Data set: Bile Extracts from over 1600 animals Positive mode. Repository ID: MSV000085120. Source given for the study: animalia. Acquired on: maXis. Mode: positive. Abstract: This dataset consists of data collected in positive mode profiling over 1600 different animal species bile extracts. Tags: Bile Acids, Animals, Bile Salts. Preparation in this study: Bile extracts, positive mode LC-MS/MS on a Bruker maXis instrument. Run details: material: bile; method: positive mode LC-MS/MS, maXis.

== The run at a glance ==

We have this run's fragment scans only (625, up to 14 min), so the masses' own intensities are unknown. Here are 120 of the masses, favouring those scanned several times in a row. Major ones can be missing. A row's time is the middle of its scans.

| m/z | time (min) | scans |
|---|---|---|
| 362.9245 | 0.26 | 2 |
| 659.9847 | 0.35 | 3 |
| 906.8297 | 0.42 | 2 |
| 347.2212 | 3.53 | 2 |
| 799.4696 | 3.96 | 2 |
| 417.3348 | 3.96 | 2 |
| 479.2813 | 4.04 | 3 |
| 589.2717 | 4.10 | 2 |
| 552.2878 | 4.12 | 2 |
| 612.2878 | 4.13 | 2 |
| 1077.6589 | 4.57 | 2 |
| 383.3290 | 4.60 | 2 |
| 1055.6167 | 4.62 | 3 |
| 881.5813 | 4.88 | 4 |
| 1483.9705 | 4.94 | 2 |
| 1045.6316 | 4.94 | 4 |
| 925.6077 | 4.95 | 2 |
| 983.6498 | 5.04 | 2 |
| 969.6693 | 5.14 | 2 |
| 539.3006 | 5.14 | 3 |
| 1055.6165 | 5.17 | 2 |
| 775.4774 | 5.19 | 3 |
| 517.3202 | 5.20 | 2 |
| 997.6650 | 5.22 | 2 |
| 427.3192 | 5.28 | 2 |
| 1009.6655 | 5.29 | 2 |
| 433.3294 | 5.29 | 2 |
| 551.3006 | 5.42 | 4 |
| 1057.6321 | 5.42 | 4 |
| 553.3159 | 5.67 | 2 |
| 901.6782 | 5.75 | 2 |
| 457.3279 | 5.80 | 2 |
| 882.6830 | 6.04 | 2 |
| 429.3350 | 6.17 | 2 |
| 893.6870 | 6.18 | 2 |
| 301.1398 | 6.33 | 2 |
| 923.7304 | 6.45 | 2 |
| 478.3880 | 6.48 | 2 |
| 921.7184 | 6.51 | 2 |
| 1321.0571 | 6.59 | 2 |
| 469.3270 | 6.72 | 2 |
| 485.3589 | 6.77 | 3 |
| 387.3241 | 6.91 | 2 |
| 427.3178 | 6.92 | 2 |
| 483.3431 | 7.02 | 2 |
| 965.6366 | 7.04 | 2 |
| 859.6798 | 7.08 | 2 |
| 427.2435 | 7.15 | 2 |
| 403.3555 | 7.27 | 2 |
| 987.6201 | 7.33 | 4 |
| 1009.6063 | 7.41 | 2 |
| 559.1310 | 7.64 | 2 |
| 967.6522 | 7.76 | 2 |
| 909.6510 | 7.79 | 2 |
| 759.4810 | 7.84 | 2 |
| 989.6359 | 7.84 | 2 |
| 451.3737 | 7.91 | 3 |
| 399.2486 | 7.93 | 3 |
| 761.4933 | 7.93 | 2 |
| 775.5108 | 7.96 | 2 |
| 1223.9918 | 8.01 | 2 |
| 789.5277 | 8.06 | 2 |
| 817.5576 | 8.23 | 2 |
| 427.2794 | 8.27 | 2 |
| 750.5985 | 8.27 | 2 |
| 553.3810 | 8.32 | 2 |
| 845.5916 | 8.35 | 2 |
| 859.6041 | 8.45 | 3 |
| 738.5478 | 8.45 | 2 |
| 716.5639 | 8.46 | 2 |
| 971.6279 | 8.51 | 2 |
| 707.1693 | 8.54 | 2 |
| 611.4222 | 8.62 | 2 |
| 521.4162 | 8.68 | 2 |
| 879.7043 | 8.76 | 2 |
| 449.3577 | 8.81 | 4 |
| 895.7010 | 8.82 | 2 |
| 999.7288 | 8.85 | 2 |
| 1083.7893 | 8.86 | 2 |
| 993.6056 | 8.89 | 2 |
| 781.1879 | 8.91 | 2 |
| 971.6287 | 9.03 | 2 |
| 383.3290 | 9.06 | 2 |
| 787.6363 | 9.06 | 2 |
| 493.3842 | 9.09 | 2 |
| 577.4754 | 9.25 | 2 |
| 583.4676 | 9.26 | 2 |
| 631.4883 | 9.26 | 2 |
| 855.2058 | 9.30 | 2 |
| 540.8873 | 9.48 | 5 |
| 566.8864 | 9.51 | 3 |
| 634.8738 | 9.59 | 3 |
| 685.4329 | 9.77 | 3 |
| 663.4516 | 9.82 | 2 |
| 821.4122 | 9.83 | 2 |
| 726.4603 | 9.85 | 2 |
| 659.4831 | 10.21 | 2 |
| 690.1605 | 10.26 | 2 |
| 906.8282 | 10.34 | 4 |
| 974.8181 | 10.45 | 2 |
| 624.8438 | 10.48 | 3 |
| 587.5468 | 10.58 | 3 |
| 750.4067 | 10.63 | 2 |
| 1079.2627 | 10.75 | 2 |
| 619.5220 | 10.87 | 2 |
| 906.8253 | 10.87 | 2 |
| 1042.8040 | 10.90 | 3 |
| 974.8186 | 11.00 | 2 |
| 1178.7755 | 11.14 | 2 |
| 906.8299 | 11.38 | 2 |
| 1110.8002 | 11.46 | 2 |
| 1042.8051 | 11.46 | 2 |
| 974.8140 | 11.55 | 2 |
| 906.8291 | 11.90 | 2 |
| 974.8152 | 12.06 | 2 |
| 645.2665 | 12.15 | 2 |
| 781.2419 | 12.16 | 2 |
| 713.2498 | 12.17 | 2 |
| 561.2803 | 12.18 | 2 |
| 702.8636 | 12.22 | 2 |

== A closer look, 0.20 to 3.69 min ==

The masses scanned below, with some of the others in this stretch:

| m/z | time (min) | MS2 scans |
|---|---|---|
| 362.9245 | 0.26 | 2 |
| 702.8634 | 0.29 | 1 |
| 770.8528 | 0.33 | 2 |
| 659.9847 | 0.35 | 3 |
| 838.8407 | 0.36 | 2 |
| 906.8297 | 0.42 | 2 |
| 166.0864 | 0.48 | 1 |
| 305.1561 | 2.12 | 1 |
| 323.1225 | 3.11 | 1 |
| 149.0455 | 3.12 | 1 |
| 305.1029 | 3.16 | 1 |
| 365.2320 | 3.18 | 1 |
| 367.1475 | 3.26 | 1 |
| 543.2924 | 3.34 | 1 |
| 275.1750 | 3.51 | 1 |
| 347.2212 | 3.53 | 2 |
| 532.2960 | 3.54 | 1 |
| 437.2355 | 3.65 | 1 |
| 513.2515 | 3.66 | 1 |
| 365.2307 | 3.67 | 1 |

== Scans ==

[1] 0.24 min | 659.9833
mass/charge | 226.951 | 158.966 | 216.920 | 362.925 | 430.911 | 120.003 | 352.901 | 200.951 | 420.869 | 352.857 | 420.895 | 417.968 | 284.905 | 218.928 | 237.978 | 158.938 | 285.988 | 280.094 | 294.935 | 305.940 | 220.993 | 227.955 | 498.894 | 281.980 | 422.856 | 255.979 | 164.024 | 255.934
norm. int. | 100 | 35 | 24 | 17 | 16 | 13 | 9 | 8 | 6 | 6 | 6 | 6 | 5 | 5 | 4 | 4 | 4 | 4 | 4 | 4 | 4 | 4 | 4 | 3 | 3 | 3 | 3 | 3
Reads as inorganic or metal-containing ion. This scan alone may not settle the call.

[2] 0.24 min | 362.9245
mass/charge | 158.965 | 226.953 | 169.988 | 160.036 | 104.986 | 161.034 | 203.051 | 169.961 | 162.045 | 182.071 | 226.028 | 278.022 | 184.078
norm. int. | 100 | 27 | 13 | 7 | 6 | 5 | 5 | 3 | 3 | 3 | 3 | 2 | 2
Reads as salt cluster ion. This scan alone may not settle the call.

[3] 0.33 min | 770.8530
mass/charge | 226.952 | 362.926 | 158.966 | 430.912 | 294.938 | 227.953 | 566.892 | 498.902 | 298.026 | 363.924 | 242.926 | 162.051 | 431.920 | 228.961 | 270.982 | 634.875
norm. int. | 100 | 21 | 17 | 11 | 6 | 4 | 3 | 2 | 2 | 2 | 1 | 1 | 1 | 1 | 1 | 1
Reads as salt cluster ion. This scan alone may not settle the call.

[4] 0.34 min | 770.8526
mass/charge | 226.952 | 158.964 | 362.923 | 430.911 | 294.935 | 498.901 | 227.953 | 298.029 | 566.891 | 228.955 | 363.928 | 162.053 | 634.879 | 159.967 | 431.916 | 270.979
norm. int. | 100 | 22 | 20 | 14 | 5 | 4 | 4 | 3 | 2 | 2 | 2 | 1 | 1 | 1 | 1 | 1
Reads as salt cluster ion. This scan alone may not settle the call.

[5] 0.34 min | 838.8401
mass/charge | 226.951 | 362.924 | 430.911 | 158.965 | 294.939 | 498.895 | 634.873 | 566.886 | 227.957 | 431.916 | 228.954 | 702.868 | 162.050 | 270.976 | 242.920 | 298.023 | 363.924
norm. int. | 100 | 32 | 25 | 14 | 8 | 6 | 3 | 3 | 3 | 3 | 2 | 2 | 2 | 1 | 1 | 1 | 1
Reads as salt cluster ion.

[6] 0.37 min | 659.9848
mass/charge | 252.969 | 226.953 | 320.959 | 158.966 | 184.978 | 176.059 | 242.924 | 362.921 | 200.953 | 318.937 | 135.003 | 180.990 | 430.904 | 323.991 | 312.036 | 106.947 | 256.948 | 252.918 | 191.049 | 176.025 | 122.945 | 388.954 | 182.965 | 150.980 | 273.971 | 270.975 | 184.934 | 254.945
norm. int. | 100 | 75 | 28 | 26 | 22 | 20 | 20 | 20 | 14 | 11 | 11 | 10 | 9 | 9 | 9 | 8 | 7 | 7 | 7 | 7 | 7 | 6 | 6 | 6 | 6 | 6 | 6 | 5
Reads as inorganic or metal-containing ion. This scan alone may not settle the call.

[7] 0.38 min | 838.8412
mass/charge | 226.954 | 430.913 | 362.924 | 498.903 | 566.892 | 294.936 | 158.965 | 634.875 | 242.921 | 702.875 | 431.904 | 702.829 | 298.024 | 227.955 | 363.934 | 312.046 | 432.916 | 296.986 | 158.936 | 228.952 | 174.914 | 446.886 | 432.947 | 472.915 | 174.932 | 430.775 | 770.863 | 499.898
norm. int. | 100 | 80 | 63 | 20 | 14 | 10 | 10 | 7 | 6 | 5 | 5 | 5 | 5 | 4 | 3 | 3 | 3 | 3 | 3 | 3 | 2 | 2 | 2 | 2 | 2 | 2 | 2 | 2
Reads as salt cluster ion.

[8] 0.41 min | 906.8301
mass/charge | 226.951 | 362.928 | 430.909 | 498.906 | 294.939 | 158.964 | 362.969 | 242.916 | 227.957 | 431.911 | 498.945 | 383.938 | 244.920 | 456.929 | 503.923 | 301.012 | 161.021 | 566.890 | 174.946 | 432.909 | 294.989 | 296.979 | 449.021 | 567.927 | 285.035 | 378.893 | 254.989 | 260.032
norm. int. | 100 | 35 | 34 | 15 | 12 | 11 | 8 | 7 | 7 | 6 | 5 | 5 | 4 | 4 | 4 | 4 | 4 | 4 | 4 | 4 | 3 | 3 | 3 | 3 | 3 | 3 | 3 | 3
Reads as salt cluster ion.

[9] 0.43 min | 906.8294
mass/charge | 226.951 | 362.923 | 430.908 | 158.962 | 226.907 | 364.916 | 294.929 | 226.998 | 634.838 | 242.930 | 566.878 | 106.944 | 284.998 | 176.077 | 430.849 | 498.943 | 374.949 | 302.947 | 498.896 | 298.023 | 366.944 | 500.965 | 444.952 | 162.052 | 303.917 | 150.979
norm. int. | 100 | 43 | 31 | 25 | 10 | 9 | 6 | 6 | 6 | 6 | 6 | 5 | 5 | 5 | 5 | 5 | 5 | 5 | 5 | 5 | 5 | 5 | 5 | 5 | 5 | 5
Reads as salt cluster ion. This scan alone may not settle the call.

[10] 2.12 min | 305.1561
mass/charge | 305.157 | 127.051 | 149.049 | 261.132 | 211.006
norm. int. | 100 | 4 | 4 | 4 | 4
[M+Na]+ of C12H26O7, probably Hexaethylene glycol, OCCOCCOCCOCCOCCOCCO.

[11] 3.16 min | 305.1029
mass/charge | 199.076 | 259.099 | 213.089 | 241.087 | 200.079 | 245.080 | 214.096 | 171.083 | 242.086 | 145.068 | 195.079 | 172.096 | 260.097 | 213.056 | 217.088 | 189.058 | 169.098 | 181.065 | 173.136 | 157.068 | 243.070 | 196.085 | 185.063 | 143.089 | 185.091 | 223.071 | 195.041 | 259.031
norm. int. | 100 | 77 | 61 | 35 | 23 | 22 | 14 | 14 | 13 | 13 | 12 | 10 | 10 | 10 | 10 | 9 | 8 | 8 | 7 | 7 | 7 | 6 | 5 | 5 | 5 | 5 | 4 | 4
C16H17O6+; most likely C16H16O6 as [M+H]+. No structure assigned.
Peak assignments: m/z 245.080 C14H13O4+ loss of C2H4O2; m/z 241.087 C15H13O3+ loss of CH2O2 + H2O; m/z 217.088 C13H13O3+ loss of C3H4O3; m/z 213.089 C14H13O2+ loss of C2H4O4; m/z 213.056 C13H9O3+ loss of C3H8O3; m/z 199.076 C13H11O2+; m/z 195.079 C14H11O+; m/z 181.065 C13H9O+

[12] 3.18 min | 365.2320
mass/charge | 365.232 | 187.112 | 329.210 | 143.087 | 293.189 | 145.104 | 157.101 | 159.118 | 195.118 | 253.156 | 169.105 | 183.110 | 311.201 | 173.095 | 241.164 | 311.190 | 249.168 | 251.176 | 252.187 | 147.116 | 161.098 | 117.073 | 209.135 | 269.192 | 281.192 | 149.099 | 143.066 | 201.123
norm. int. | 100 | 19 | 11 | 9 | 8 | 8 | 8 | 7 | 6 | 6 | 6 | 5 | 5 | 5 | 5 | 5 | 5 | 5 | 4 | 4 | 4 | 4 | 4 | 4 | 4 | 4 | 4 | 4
C21H33O5+; most likely C21H32O5 as [M+H]+. No structure assigned.

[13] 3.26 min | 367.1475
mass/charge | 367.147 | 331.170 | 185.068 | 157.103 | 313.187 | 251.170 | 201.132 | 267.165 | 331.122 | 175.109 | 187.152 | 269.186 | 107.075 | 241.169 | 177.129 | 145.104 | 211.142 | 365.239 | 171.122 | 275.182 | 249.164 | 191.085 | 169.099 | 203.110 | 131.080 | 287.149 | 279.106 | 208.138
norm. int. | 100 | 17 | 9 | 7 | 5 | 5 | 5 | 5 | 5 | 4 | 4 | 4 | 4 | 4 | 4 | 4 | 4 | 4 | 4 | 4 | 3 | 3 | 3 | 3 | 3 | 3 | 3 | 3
Mass differences fit HCl to 331.170. Small ions: 131.080 C5H11N2O2+. No formula scored well. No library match.

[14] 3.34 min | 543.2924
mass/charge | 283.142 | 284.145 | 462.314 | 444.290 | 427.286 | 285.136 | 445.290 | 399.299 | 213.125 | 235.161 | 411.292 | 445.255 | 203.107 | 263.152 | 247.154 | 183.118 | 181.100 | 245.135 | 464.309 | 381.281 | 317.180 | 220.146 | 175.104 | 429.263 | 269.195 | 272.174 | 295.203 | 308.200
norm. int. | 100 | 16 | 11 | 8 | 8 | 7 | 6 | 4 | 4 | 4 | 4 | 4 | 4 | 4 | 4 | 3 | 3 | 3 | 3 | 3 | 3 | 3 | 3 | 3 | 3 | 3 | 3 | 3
Best ion formula, uncertain: C30H40N4NaO4+. Another ion of the same compound would help confirm this.
Peak assignments: m/z 462.314 C29H40N3O2+ loss of CNNaO2; m/z 445.290 C26H38N4NaO+ loss of C4H2O3; m/z 444.290 C28H39NNaO2+ loss of C2HN3O2

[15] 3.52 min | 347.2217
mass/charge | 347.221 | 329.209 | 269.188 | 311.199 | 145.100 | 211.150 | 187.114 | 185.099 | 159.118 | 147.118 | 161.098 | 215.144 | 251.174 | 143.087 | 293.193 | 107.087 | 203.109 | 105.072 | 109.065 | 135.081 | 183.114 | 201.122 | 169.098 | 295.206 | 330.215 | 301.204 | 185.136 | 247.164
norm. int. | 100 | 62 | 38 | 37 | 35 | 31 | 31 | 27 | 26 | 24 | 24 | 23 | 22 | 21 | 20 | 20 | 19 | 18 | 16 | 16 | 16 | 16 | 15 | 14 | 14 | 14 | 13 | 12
Ion formula C21H31O4+; adduct and structure open.
Peak assignments: m/z 347.221 C21H31O4+ precursor; m/z 329.209 C21H29O3+ loss of H2O; m/z 311.199 C21H27O2+ loss of 2 H2O; m/z 269.188 C19H25O+ loss of C2H6O3; m/z 215.144 C15H19O+; m/z 211.150 C16H19+; m/z 159.118 C12H15+; m/z 147.118 C11H15+; m/z 145.100 C11H13+; m/z 135.081 C9H11O+; m/z 109.065 C7H9O+; m/z 107.087 C8H11+

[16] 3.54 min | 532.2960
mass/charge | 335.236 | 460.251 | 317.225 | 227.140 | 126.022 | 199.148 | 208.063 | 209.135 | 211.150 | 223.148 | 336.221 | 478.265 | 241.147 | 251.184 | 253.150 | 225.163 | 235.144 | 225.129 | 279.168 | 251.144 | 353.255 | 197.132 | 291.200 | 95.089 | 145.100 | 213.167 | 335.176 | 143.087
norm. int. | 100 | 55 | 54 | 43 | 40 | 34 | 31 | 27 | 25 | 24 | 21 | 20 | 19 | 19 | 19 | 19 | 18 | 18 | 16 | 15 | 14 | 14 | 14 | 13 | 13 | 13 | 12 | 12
C26H46NO8S+; most likely C26H45NO8S as [M+H]+. No structure assigned. Class: Steroids and steroid derivatives. This scan alone may not settle the call.
Peak assignments: m/z 478.265 C26H40NO5S+ loss of 3 H2O; m/z 460.251 C26H38NO4S+; m/z 353.255 C17H37O7+; m/z 336.221 C16H34NO4S+; m/z 335.236 C24H31O+; m/z 317.225 C24H29+; m/z 291.200 C15H31O3S+; m/z 225.163 C17H21+; m/z 223.148 C17H19+; m/z 213.167 C13H25S+; m/z 209.135 C13H21S+; m/z 208.063 C7H14NO4S+; m/z 199.148 C15H19+; m/z 197.132 C15H17+; m/z 145.100 C11H13+; m/z 143.087 C11H11+; m/z 126.022 C2H8NO3S+

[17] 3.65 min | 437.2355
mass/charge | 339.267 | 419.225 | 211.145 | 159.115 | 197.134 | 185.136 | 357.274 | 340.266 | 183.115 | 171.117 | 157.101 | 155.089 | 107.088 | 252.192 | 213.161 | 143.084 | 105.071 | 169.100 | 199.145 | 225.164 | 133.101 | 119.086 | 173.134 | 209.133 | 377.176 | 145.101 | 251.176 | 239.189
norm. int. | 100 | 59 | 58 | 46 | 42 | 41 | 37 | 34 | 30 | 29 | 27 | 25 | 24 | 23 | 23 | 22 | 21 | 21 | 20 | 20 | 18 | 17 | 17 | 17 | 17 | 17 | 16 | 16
Mass differences fit H2O to 419.225. Small ions: 171.117 C13H15+, 157.101 C12H13+, 145.101 C11H13+, 133.101 C10H13+, 119.086 C9H11+, 105.071 C8H9+. Candidate ion formulas, none certain: C22H38NaO5S+, score 0.13. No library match.

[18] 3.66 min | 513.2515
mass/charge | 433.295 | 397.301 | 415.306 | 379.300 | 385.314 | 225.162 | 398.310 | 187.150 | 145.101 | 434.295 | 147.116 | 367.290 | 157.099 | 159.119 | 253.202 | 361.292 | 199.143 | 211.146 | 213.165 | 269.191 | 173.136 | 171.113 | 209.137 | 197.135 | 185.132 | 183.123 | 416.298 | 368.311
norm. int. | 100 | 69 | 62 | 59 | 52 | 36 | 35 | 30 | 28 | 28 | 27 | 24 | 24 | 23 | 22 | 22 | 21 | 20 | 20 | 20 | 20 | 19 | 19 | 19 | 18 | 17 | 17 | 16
C24H42NaO8S+; most likely C24H42O8S as [M+Na]+. No structure assigned. Class: Steroids and steroid derivatives. This scan alone may not settle the call.
Peak assignments: m/z 433.295 C24H42NaO5+ loss of SO3; m/z 197.135 C12H21S+; m/z 187.150 C11H23S+; m/z 185.132 C14H17+; m/z 173.136 C10H21S+; m/z 159.119 C9H19S+; m/z 147.116 C11H15+; m/z 145.101 C11H13+

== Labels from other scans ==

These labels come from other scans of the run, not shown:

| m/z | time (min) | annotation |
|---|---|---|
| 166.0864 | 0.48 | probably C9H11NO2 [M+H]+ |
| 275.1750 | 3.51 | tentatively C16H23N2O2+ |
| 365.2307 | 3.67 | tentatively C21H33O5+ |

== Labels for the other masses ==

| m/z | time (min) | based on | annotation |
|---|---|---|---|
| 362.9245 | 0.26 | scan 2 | probably a salt cluster ion |
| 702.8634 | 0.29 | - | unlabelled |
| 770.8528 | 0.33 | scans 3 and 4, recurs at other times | probably a salt cluster ion (perhaps background, or a peak's tail) |
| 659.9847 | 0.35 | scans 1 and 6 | probably an inorganic or metal-containing ion |
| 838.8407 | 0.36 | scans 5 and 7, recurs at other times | probably a salt cluster ion (perhaps background, or a peak's tail) |
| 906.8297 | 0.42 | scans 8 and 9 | probably a salt cluster ion |
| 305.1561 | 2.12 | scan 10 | likely Hexaethylene glycol, C12H26O7 [M+Na]+, usually a lab contaminant |
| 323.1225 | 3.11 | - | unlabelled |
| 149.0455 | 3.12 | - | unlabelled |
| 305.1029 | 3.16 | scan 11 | probably C16H16O6 [M+H]+ |
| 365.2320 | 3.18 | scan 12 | probably C21H32O5 [M+H]+ |
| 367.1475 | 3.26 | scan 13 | unlabelled |
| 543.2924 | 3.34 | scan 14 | tentatively C30H40N4NaO4+ |
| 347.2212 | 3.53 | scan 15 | C21H31O4+ |
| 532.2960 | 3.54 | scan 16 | probably C26H45NO8S [M+H]+ |
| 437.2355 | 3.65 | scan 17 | unlabelled |
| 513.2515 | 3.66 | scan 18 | probably C24H42O8S [M+Na]+ |